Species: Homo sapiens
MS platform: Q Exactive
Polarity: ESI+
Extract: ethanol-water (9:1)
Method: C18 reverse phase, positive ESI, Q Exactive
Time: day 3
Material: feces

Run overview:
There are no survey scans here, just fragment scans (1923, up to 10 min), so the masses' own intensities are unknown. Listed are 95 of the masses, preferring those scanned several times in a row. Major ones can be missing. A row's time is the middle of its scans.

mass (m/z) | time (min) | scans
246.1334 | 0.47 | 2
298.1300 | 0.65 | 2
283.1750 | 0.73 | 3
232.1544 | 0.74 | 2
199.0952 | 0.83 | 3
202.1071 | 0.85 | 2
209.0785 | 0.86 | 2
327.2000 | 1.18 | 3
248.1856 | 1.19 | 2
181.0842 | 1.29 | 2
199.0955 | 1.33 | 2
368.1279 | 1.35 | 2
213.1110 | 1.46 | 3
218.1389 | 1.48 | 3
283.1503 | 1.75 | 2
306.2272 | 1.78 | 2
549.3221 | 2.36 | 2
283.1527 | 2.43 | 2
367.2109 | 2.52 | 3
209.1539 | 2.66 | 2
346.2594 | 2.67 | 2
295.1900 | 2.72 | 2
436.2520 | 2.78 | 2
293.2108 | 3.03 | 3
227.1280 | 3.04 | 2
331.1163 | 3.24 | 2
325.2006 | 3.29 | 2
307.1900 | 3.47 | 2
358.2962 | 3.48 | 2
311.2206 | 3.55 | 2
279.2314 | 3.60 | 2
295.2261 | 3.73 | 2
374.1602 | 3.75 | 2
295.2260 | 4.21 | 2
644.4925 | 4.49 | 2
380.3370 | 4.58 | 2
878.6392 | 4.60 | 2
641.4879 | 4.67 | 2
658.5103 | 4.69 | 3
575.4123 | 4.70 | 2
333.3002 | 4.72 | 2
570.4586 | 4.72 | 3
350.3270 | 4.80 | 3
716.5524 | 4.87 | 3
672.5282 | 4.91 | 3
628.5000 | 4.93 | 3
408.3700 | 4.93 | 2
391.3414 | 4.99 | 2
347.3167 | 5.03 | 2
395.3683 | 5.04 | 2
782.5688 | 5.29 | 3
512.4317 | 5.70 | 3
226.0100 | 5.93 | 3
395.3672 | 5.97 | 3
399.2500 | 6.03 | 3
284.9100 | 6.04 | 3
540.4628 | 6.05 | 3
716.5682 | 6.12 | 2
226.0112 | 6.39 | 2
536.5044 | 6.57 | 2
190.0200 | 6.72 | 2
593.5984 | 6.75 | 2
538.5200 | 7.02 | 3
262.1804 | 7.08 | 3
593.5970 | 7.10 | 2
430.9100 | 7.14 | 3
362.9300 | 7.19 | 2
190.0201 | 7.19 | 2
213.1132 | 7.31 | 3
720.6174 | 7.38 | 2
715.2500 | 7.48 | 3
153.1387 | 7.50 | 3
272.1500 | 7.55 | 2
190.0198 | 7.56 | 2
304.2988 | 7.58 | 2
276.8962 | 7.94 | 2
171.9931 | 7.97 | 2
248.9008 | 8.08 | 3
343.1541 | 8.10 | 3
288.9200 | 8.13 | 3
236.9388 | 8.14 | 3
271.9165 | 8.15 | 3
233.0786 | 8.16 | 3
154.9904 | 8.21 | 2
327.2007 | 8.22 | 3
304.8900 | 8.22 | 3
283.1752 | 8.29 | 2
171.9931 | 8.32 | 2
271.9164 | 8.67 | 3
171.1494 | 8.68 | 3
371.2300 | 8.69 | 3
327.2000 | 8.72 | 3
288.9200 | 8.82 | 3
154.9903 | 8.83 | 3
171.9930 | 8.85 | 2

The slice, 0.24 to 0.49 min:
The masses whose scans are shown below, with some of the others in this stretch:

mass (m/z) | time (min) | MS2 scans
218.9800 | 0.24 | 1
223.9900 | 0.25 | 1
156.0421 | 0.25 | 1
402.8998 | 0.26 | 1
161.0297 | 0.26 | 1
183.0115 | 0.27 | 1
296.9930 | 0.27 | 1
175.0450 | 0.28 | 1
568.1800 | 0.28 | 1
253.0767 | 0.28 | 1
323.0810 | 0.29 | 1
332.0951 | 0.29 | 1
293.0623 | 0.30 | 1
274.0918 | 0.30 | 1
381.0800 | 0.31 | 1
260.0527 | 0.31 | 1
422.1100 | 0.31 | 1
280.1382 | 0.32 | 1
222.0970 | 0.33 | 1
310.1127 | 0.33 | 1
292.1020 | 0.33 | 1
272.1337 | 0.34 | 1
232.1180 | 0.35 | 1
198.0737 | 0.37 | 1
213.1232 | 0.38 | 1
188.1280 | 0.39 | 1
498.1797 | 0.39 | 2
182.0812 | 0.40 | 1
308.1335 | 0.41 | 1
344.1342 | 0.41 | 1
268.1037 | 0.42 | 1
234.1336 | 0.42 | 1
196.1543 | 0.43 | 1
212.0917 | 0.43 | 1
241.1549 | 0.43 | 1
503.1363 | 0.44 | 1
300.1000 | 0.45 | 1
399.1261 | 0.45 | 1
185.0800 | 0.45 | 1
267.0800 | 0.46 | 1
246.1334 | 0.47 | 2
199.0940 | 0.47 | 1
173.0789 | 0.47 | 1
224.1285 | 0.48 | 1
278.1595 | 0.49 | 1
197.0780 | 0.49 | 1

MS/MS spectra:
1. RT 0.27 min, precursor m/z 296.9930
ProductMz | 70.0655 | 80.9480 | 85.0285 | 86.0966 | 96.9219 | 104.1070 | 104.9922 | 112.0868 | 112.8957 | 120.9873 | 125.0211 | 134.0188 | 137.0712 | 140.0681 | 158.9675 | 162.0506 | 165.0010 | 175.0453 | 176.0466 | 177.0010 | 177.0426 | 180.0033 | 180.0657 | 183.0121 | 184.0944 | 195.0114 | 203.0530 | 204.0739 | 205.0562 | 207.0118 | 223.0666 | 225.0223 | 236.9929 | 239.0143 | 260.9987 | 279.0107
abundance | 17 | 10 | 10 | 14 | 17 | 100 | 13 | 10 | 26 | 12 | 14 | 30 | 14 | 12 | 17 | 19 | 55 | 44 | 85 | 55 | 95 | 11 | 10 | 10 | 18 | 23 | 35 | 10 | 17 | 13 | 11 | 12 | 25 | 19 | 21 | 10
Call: Small ions: 86.0966 C5H12N+, 85.0285 C4H5O2+, 70.0655 C4H8N+.

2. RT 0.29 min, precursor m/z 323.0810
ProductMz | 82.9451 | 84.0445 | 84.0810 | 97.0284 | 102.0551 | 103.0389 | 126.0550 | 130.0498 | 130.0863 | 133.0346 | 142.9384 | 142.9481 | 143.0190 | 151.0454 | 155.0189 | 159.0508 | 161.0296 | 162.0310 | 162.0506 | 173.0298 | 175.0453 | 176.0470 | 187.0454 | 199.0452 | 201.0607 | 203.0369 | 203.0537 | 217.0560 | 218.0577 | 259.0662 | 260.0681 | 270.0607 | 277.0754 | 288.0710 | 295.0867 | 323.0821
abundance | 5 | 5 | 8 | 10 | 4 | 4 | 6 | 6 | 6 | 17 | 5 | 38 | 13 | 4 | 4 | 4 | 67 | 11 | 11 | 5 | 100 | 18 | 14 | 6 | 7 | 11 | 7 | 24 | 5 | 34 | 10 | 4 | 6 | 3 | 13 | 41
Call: Losses from the precursor: CO to 295.0867, CH2O2 + H2O to 259.0662, C6H10O5 to 161.0296, C6H12O6 to 143.0190. Small ions: 130.0498 C5H8NO3+, 84.0810 C5H10N+, 84.0445 C4H6NO+.

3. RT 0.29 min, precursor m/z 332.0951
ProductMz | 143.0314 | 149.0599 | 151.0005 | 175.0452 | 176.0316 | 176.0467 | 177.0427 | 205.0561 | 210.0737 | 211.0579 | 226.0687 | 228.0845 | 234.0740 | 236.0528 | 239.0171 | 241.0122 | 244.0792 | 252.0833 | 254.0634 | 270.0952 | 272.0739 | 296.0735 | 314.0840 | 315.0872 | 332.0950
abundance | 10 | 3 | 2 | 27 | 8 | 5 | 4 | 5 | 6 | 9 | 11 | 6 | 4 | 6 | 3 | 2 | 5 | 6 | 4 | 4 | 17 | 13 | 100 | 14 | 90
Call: Ion C11H19NNaO9+, likely [M+Na]+ of C11H19NO9; structure open.
Peaks: m/z 143.0314 C4H8NaO4+; m/z 210.0737 C8H13NNaO4+; m/z 211.0579 C8H12NaO5+; m/z 226.0687 C8H13NNaO5+; m/z 228.0845 C8H15NNaO5+; m/z 244.0792 C8H15NNaO6+; m/z 252.0833 C10H15NNaO5+; m/z 254.0634 C9H13NNaO6+; m/z 272.0739 C9H15NNaO7+; m/z 314.0840 C11H17NNaO8+; m/z 332.0950 C11H19NNaO9+ (precursor)

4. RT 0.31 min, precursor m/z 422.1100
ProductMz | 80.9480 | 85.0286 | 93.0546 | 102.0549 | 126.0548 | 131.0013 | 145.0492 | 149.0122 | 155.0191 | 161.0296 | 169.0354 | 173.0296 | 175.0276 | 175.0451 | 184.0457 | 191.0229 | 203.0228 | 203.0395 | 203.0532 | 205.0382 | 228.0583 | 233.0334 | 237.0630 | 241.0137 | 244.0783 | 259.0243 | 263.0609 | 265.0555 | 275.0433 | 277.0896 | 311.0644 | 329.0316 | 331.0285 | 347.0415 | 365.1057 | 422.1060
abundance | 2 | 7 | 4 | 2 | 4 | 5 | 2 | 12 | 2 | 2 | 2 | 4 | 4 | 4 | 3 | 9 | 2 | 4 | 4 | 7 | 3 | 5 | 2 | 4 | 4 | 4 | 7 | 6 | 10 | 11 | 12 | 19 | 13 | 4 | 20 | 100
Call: Small ions: 102.0549 C4H8NO2+, 93.0546 C3H9O3+, 85.0286 C4H5O2+.

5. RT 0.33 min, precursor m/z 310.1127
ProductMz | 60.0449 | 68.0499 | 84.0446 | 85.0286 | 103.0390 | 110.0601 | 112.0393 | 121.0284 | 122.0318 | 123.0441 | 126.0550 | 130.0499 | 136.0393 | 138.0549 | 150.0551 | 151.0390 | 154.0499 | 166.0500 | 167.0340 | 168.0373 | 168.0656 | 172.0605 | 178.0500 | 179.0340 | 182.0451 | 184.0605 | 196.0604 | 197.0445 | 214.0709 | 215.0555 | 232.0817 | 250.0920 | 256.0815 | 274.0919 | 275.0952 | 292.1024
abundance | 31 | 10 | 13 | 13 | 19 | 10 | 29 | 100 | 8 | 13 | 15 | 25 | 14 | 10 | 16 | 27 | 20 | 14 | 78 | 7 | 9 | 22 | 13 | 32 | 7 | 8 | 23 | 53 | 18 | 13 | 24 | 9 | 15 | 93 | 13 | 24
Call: Appears at about the same time as scan 3, and together they fit one molecule, C11H19NO9, as [M+Na]+ there and [M+H]+ here. Putatively N-acetylneuraminate (C11H19NO9, [M+H]+): CC(=O)NC1C(O)CC(O)(C(=O)O)OC1C(O)C(O)CO The isomer Aceneuramic acid (CC(=O)NC(C(O)CC(=O)C(=O)O)C(O)C(O)C(O)CO) fits about as well. Compound class: Organooxygen compounds.
Peaks: m/z 60.0449 C2H6NO+; m/z 68.0499 C4H6N+; m/z 84.0446 C4H6NO+; m/z 85.0286 C4H5O2+; m/z 103.0390 C4H7O3+; m/z 110.0601 C6H8NO+; m/z 112.0393 C5H6NO2+; m/z 121.0284 C7H5O2+; m/z 123.0441 C7H7O2+; m/z 126.0550 C6H8NO2+; m/z 130.0499 C5H8NO3+; m/z 136.0393 C7H6NO2+; m/z 138.0549 C7H8NO2+; m/z 150.0551 C8H8NO2+; m/z 151.0390 C8H7O3+; m/z 154.0499 C7H8NO3+; m/z 166.0500 C8H8NO3+; m/z 167.0340 C8H7O4+; m/z 168.0656 C8H10NO3+; m/z 172.0605 C7H10NO4+; m/z 178.0500 C9H8NO3+; m/z 179.0340 C9H7O4+; m/z 182.0451 C8H8NO4+; m/z 184.0605 C8H10NO4+; m/z 196.0604 C9H10NO4+; m/z 197.0445 C9H9O5+; m/z 214.0709 C9H12NO5+; m/z 215.0555 C9H11O6+; m/z 232.0817 C9H14NO6+; m/z 250.0920 C9H16NO7+; m/z 256.0815 C11H14NO6+; m/z 274.0919 C11H16NO7+; m/z 292.1024 C11H18NO8+

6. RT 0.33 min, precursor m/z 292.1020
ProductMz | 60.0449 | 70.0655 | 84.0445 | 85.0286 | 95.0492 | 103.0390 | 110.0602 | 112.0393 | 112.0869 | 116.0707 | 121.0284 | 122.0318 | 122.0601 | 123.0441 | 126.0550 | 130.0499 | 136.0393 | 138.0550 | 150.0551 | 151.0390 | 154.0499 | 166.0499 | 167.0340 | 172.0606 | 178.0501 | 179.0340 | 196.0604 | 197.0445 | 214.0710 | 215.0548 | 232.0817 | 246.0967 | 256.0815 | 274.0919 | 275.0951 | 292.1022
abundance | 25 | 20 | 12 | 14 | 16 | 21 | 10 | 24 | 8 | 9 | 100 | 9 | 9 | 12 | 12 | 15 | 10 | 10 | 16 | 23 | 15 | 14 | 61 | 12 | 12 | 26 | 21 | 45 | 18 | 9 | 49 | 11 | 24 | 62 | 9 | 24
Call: Appears at about the same time as scan 5, and together they fit one molecule, C11H19NO9, as [M+H]+ there and [M+H-H2O]+ here. So this ion is probably C11H18NO8+.
Peaks: m/z 60.0449 C2H6NO+; m/z 70.0655 C4H8N+; m/z 84.0445 C4H6NO+; m/z 85.0286 C4H5O2+; m/z 95.0492 C6H7O+; m/z 103.0390 C4H7O3+; m/z 110.0602 C6H8NO+; m/z 112.0393 C5H6NO2+; m/z 116.0707 C5H10NO2+; m/z 121.0284 C7H5O2+; m/z 122.0601 C7H8NO+; m/z 123.0441 C7H7O2+; m/z 126.0550 C6H8NO2+; m/z 130.0499 C5H8NO3+; m/z 136.0393 C7H6NO2+; m/z 138.0550 C7H8NO2+; m/z 150.0551 C8H8NO2+; m/z 151.0390 C8H7O3+; m/z 154.0499 C7H8NO3+; m/z 166.0499 C8H8NO3+; m/z 167.0340 C8H7O4+; m/z 172.0606 C7H10NO4+; m/z 178.0501 C9H8NO3+; m/z 179.0340 C9H7O4+; m/z 196.0604 C9H10NO4+; m/z 197.0445 C9H9O5+; m/z 214.0710 C9H12NO5+; m/z 215.0548 C9H11O6+; m/z 232.0817 C9H14NO6+; m/z 246.0967 C10H16NO6+; m/z 256.0815 C11H14NO6+; m/z 274.0919 C11H16NO7+; m/z 292.1022 C11H18NO8+ (precursor)

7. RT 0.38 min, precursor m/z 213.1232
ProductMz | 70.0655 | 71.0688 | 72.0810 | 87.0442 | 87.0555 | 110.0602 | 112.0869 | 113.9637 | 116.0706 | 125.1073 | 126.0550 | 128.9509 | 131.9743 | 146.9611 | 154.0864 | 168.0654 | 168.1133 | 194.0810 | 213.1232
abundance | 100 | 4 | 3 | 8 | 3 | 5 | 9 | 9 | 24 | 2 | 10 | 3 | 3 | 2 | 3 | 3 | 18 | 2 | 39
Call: Ion C10H17N2O3+, likely [M+H]+ of C10H16N2O3; structure open. Likely class: Carboxylic acids and derivatives.
Peaks: m/z 70.0655 C4H8N+; m/z 87.0442 C4H7O2+; m/z 110.0602 C6H8NO+; m/z 116.0706 C5H10NO2+; m/z 126.0550 C6H8NO2+; m/z 213.1232 C10H17N2O3+ (precursor)
Ranked candidates for C10H16N2O3 [M+H]+: Pro-Pro, O=C(O)C1CCCN1C(=O)C1CCCN1 50%; 2-cyclopropyl-2-(pyrrolidine-2-carbonylamino)acetic acid, O=C(NC(C(=O)O)C1CC1)C1CCCN1 3%; other 47%

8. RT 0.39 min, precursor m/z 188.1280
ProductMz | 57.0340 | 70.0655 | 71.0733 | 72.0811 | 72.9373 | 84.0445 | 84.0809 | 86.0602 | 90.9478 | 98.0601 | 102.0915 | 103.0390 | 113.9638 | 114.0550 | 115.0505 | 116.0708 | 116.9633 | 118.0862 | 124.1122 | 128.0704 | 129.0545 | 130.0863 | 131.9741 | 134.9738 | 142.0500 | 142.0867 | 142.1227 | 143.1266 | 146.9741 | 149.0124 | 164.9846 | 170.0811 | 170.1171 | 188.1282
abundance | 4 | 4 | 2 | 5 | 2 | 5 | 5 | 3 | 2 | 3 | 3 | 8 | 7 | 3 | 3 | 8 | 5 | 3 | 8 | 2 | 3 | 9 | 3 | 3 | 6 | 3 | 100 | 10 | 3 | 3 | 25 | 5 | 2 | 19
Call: The ion is C9H18NO3+. Likely class: Carboxylic acids and derivatives. May be an in-source fragment.
Peaks: m/z 57.0340 C3H5O+; m/z 70.0655 C4H8N+; m/z 72.0811 C4H10N+; m/z 84.0445 C4H6NO+; m/z 84.0809 C5H10N+; m/z 103.0390 C4H7O3+; m/z 116.0708 C5H10NO2+; m/z 124.1122 C8H14N+; m/z 130.0863 C6H12NO2+; m/z 142.1227 C8H16NO+; m/z 188.1282 C9H18NO3+ (precursor)

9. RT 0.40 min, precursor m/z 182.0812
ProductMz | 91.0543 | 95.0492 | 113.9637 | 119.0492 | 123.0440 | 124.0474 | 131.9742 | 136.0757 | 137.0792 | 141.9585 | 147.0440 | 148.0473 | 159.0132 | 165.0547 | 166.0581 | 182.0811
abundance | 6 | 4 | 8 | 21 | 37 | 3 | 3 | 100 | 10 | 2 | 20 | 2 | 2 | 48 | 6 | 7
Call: Putatively Tyrosine (C9H11NO3, [M+H]+): c1cc(CC(N)C(=O)O)ccc1O. Compound class: Carboxylic acids and derivatives.
Peaks: m/z 91.0543 C7H7+; m/z 95.0492 C6H7O+; m/z 119.0492 C8H7O+; m/z 123.0440 C7H7O2+; m/z 136.0757 C8H10NO+; m/z 147.0440 C9H7O2+; m/z 165.0547 C9H9O3+; m/z 182.0811 C9H12NO3+ (precursor)

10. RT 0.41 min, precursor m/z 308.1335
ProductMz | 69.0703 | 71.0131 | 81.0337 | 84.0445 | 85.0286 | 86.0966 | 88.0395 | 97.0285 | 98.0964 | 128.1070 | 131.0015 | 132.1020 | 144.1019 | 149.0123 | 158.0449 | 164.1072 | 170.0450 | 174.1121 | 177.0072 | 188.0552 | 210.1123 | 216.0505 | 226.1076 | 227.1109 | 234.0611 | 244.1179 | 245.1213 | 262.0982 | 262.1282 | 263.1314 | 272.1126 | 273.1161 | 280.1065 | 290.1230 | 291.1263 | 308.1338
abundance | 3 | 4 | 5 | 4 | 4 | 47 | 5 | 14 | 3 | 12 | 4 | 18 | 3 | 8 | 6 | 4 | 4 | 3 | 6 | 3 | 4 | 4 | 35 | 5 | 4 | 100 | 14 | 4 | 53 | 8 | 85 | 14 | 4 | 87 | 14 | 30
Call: Level 3: related to the [M+H]+ ion of a known compound, CC(C)CC(NC(C=O)C(O)C(O)C(O)CO)C(=O)O, with +O -H2 (+13.9793 Da). Likely C12H21NO8, observed as [M+H]+. The link is tentative.
Peaks: m/z 84.0445 C4H6NO+; m/z 85.0286 C4H5O2+; m/z 86.0966 C5H12N+; m/z 97.0285 C5H5O2+; m/z 128.1070 C7H14NO+; m/z 132.1020 C6H14NO2+; m/z 158.0449 C6H8NO4+; m/z 164.1072 C10H14NO+; m/z 174.1121 C8H16NO3+; m/z 188.0552 C7H10NO5+; m/z 210.1123 C11H16NO3+; m/z 226.1076 C11H16NO4+; m/z 234.0611 C8H12NO7+; m/z 244.1179 C11H18NO5+; m/z 262.1282 C11H20NO6+; m/z 272.1126 C12H18NO6+; m/z 290.1230 C12H20NO7+; m/z 308.1338 C12H22NO8+ (precursor)

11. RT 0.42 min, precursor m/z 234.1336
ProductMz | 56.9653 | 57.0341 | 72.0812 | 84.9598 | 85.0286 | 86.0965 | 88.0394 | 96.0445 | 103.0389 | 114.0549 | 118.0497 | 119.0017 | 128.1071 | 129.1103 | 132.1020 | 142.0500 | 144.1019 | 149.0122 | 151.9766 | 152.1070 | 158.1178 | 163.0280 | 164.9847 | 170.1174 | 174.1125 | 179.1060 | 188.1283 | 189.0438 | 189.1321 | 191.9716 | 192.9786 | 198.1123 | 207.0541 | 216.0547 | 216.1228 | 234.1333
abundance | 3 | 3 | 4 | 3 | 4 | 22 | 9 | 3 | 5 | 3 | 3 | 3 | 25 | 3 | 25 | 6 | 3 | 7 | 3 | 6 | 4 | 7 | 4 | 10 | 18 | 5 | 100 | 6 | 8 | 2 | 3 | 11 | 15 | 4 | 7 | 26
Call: Ion C10H20NO5+, likely [M+H]+ of C10H19NO5; structure open. Likely class: Carboxylic acids and derivatives.
Peaks: m/z 85.0286 C4H5O2+; m/z 86.0965 C5H12N+; m/z 88.0394 C3H6NO2+; m/z 103.0389 C4H7O3+; m/z 128.1071 C7H14NO+; m/z 132.1020 C6H14NO2+; m/z 152.1070 C9H14NO+; m/z 170.1174 C9H16NO2+; m/z 174.1125 C8H16NO3+; m/z 188.1283 C9H18NO3+; m/z 198.1123 C10H16NO3+; m/z 216.1228 C10H18NO4+; m/z 234.1333 C10H20NO5+ (precursor)
Ranked candidates for C10H19NO5 [M+H]+: CC(C)CC(NCC(O)CC(=O)O)C(=O)O (in silico) 11%; CC(C)CC(NC(=O)CC(O)CO)C(=O)O (in silico) 3%; other 86%

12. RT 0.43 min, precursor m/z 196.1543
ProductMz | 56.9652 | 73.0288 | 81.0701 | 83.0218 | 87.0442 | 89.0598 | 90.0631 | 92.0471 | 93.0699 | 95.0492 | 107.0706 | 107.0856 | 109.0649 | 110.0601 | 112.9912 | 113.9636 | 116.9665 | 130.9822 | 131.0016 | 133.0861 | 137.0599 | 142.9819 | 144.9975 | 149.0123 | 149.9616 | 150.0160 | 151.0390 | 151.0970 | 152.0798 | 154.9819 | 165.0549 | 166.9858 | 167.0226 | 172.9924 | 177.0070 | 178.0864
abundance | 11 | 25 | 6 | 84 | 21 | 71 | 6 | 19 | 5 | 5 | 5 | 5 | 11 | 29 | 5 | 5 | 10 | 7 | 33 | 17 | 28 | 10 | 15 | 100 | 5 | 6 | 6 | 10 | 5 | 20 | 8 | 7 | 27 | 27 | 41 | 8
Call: The ion is C8H22NO4+.

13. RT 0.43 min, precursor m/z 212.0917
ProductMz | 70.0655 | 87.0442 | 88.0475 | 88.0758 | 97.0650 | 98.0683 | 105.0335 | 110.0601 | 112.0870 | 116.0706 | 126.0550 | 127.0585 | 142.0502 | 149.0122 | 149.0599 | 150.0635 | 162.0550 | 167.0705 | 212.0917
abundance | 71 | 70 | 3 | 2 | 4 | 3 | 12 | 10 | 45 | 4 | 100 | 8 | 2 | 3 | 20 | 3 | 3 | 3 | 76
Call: The ion is C10H14NO4+. Likely class: Pyridines and derivatives.
Peaks: m/z 70.0655 C4H8N+; m/z 87.0442 C4H7O2+; m/z 97.0650 C6H9O+; m/z 105.0335 C7H5O+; m/z 110.0601 C6H8NO+; m/z 116.0706 C5H10NO2+; m/z 126.0550 C6H8NO2+; m/z 149.0599 C9H9O2+; m/z 212.0917 C10H14NO4+ (precursor)
Ranked candidates for C10H13NO4 [M+H]+: 4-(3-hydroxy-2-methyl-4-oxo-1-pyridinyl)butanoic acid, Cc1c(O)c(=O)ccn1CCCC(=O)O 27%; other 73%

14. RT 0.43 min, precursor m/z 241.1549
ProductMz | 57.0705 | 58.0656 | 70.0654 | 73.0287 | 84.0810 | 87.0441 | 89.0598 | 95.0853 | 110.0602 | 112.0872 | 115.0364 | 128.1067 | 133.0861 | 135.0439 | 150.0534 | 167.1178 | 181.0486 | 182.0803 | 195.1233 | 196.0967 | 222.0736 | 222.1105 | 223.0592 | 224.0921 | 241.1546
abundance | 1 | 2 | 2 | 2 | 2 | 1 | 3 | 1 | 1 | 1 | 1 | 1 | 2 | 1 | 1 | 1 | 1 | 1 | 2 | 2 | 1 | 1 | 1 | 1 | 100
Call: Ion C12H21N2O3+, likely [M+NH4]+ of C12H17NO3; structure open.
Peaks: m/z 57.0705 C4H9+; m/z 58.0656 C3H8N+; m/z 70.0654 C4H8N+; m/z 73.0287 C3H5O2+; m/z 84.0810 C5H10N+; m/z 87.0441 C4H7O2+; m/z 95.0853 C7H11+; m/z 110.0602 C6H8NO+; m/z 128.1067 C7H14NO+; m/z 167.1178 C9H15N2O+; m/z 182.0803 C9H12NO3+; m/z 196.0967 C10H14NO3+; m/z 241.1546 C12H21N2O3+ (precursor)

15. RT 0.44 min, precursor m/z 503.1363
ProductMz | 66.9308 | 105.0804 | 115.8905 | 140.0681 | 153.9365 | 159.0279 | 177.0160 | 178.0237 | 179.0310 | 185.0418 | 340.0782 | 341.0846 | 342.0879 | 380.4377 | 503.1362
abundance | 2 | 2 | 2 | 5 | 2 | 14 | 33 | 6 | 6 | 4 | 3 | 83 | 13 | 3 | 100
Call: Ion C19H28NaO14+, likely [M+Na]+ of C19H28O14; structure open. Likely class: Organooxygen compounds.
Peaks: m/z 159.0279 C6H7O5+; m/z 177.0160 C7H6NaO4+; m/z 179.0310 C7H8NaO4+; m/z 185.0418 C6H10NaO5+; m/z 341.0846 C13H18NaO9+; m/z 503.1362 C19H28NaO14+ (precursor)
Ranked candidates for C19H28O14 [M+Na]+: COc1cc(O)cc(OC2OC(CO)C(O)C(O)C2O)c1OC1OC(CO)C(O)C(O)C1O (in silico) 11%; COc1c(OC2OC(CO)C(O)C(O)C2O)ccc(OC2OC(CO)C(O)C(O)C2O)c1O (in silico) 4%; COc1cc(OC2OC(CO)C(O)C(O)C2O)cc(O)c1OC1OC(CO)C(O)C(O)C1O (in silico) 4%; other 81%

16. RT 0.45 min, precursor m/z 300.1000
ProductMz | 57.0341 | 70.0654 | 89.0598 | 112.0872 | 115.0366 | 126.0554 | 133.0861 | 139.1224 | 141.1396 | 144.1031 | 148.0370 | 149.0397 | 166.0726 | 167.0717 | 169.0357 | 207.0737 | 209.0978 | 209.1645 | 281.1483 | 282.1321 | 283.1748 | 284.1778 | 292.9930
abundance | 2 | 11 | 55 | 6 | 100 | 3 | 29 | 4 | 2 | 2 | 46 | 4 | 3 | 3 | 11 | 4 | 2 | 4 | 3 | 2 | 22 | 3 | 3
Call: Small ions: 89.0598 C4H9O2+, 70.0654 C4H8N+.

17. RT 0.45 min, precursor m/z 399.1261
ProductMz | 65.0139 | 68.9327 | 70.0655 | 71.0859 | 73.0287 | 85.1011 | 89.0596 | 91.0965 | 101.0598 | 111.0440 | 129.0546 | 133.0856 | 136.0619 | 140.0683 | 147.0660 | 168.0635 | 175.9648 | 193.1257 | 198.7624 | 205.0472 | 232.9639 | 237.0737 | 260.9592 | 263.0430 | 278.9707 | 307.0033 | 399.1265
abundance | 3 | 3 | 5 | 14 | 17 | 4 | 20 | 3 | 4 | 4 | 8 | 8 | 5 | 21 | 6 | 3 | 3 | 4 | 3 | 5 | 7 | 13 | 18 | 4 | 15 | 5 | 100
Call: Losses from the precursor: C6H10O5 to 237.0737. Small ions: 89.0596 C4H9O2+, 85.1011 C6H13+, 73.0287 C3H5O2+, 71.0859 C5H11+, 70.0655 C4H8N+.

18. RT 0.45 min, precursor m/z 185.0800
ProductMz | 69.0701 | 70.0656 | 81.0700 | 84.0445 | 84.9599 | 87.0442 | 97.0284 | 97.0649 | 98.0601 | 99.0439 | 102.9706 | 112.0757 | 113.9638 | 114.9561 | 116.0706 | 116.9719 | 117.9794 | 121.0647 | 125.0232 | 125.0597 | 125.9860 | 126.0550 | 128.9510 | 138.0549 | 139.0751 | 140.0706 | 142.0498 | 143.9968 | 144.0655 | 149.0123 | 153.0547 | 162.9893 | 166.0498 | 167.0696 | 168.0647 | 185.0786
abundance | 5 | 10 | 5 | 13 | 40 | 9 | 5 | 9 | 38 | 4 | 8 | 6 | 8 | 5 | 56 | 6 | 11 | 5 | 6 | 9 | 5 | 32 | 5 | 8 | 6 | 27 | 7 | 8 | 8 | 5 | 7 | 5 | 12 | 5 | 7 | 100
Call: Losses from the precursor: CH4O to 153.0547, CH2O2 to 139.0751, C2H4O2 to 125.0597. Small ions: 144.0655 C6H10NO3+, 142.0498 C6H8NO3+, 116.0706 C5H10NO2+, 87.0442 C4H7O2+, 81.0700 C6H9+, 69.0701 C5H9+.

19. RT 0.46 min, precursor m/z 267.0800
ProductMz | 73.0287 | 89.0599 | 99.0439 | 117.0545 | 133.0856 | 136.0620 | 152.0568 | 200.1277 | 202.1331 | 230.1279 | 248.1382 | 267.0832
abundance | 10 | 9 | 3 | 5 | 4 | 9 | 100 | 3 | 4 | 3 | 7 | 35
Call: Small ions: 89.0599 C4H9O2+, 73.0287 C3H5O2+.

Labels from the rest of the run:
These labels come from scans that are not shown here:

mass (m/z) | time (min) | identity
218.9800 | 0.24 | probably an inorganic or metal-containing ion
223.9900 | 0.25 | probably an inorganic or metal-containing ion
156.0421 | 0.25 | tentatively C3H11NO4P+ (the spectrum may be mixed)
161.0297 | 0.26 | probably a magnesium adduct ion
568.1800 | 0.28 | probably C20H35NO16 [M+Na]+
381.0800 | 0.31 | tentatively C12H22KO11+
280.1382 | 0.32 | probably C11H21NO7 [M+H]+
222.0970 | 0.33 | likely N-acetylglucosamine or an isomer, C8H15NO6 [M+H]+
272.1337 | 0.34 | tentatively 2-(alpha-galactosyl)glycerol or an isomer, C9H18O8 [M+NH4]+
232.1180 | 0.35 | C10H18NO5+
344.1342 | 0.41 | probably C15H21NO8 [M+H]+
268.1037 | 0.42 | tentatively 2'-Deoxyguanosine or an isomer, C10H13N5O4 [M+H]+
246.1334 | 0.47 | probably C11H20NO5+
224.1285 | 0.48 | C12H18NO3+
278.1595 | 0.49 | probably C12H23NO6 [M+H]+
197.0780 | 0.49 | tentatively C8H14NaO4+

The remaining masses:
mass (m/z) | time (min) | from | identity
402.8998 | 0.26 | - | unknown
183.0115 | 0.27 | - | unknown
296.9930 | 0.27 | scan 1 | unknown
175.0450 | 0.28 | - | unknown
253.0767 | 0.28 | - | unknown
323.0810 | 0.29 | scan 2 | unknown
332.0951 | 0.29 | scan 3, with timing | probably [M+Na]+ of the molecule that gives 310.1127 (putatively N-acetylneuraminate or an isomer)
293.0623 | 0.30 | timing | probably [M+K]+ of the molecule that gives 272.1337 (tentatively 2-(alpha-galactosyl)glycerol or an isomer)
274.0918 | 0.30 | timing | probably [M+H-2H2O]+ of the molecule that gives 310.1127 (putatively N-acetylneuraminate or an isomer)
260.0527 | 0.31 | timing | probably [M+K]+ of the molecule that gives 222.0970 (likely N-acetylglucosamine or an isomer)
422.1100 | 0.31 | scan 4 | unknown
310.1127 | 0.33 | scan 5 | putatively N-acetylneuraminate or an isomer, C11H19NO9 [M+H]+
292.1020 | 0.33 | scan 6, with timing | probably [M+H-H2O]+ of the molecule that gives 310.1127 (putatively N-acetylneuraminate or an isomer)
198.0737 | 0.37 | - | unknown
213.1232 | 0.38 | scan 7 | probably C10H16N2O3 [M+H]+
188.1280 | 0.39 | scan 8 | C9H18NO3+
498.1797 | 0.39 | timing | probably [M+NH4]+ of the molecule that gives 503.1363 (C19H28O14)
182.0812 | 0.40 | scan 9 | putatively Tyrosine, C9H11NO3 [M+H]+
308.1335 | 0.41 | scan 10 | probably C12H21NO8 [M+H]+
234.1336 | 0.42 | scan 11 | probably C10H19NO5 [M+H]+
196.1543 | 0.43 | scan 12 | probably C8H22NO4+
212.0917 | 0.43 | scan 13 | C10H14NO4+
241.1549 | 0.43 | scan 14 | probably C12H17NO3 [M+NH4]+
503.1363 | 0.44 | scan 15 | probably C19H28O14 [M+Na]+
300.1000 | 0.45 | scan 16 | unknown
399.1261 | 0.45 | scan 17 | unknown
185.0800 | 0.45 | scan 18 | unknown
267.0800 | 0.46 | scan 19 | unknown
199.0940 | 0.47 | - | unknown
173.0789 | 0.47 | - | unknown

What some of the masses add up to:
- At 0.33 min, 2 masses probably come from one molecule, likely N-acetylglucosamine or an isomer (C8H15NO6): 222.0970 [M+H]+ and 260.0527 [M+K]+.
- At 0.33 min, 4 masses probably come from one molecule, putatively N-acetylneuraminate or an isomer (C11H19NO9): 310.1127 [M+H]+, 332.0951 [M+Na]+, 292.1020 [M+H-H2O]+ and 274.0918 [M+H-2H2O]+.
- At 0.34 min, 2 masses probably come from one molecule, tentatively 2-(alpha-galactosyl)glycerol or an isomer (C9H18O8): 272.1337 [M+NH4]+ and 293.0623 [M+K]+.
- At 0.44 min, 2 masses probably come from one molecule, C19H28O14: 503.1363 [M+Na]+ and 498.1797 [M+NH4]+.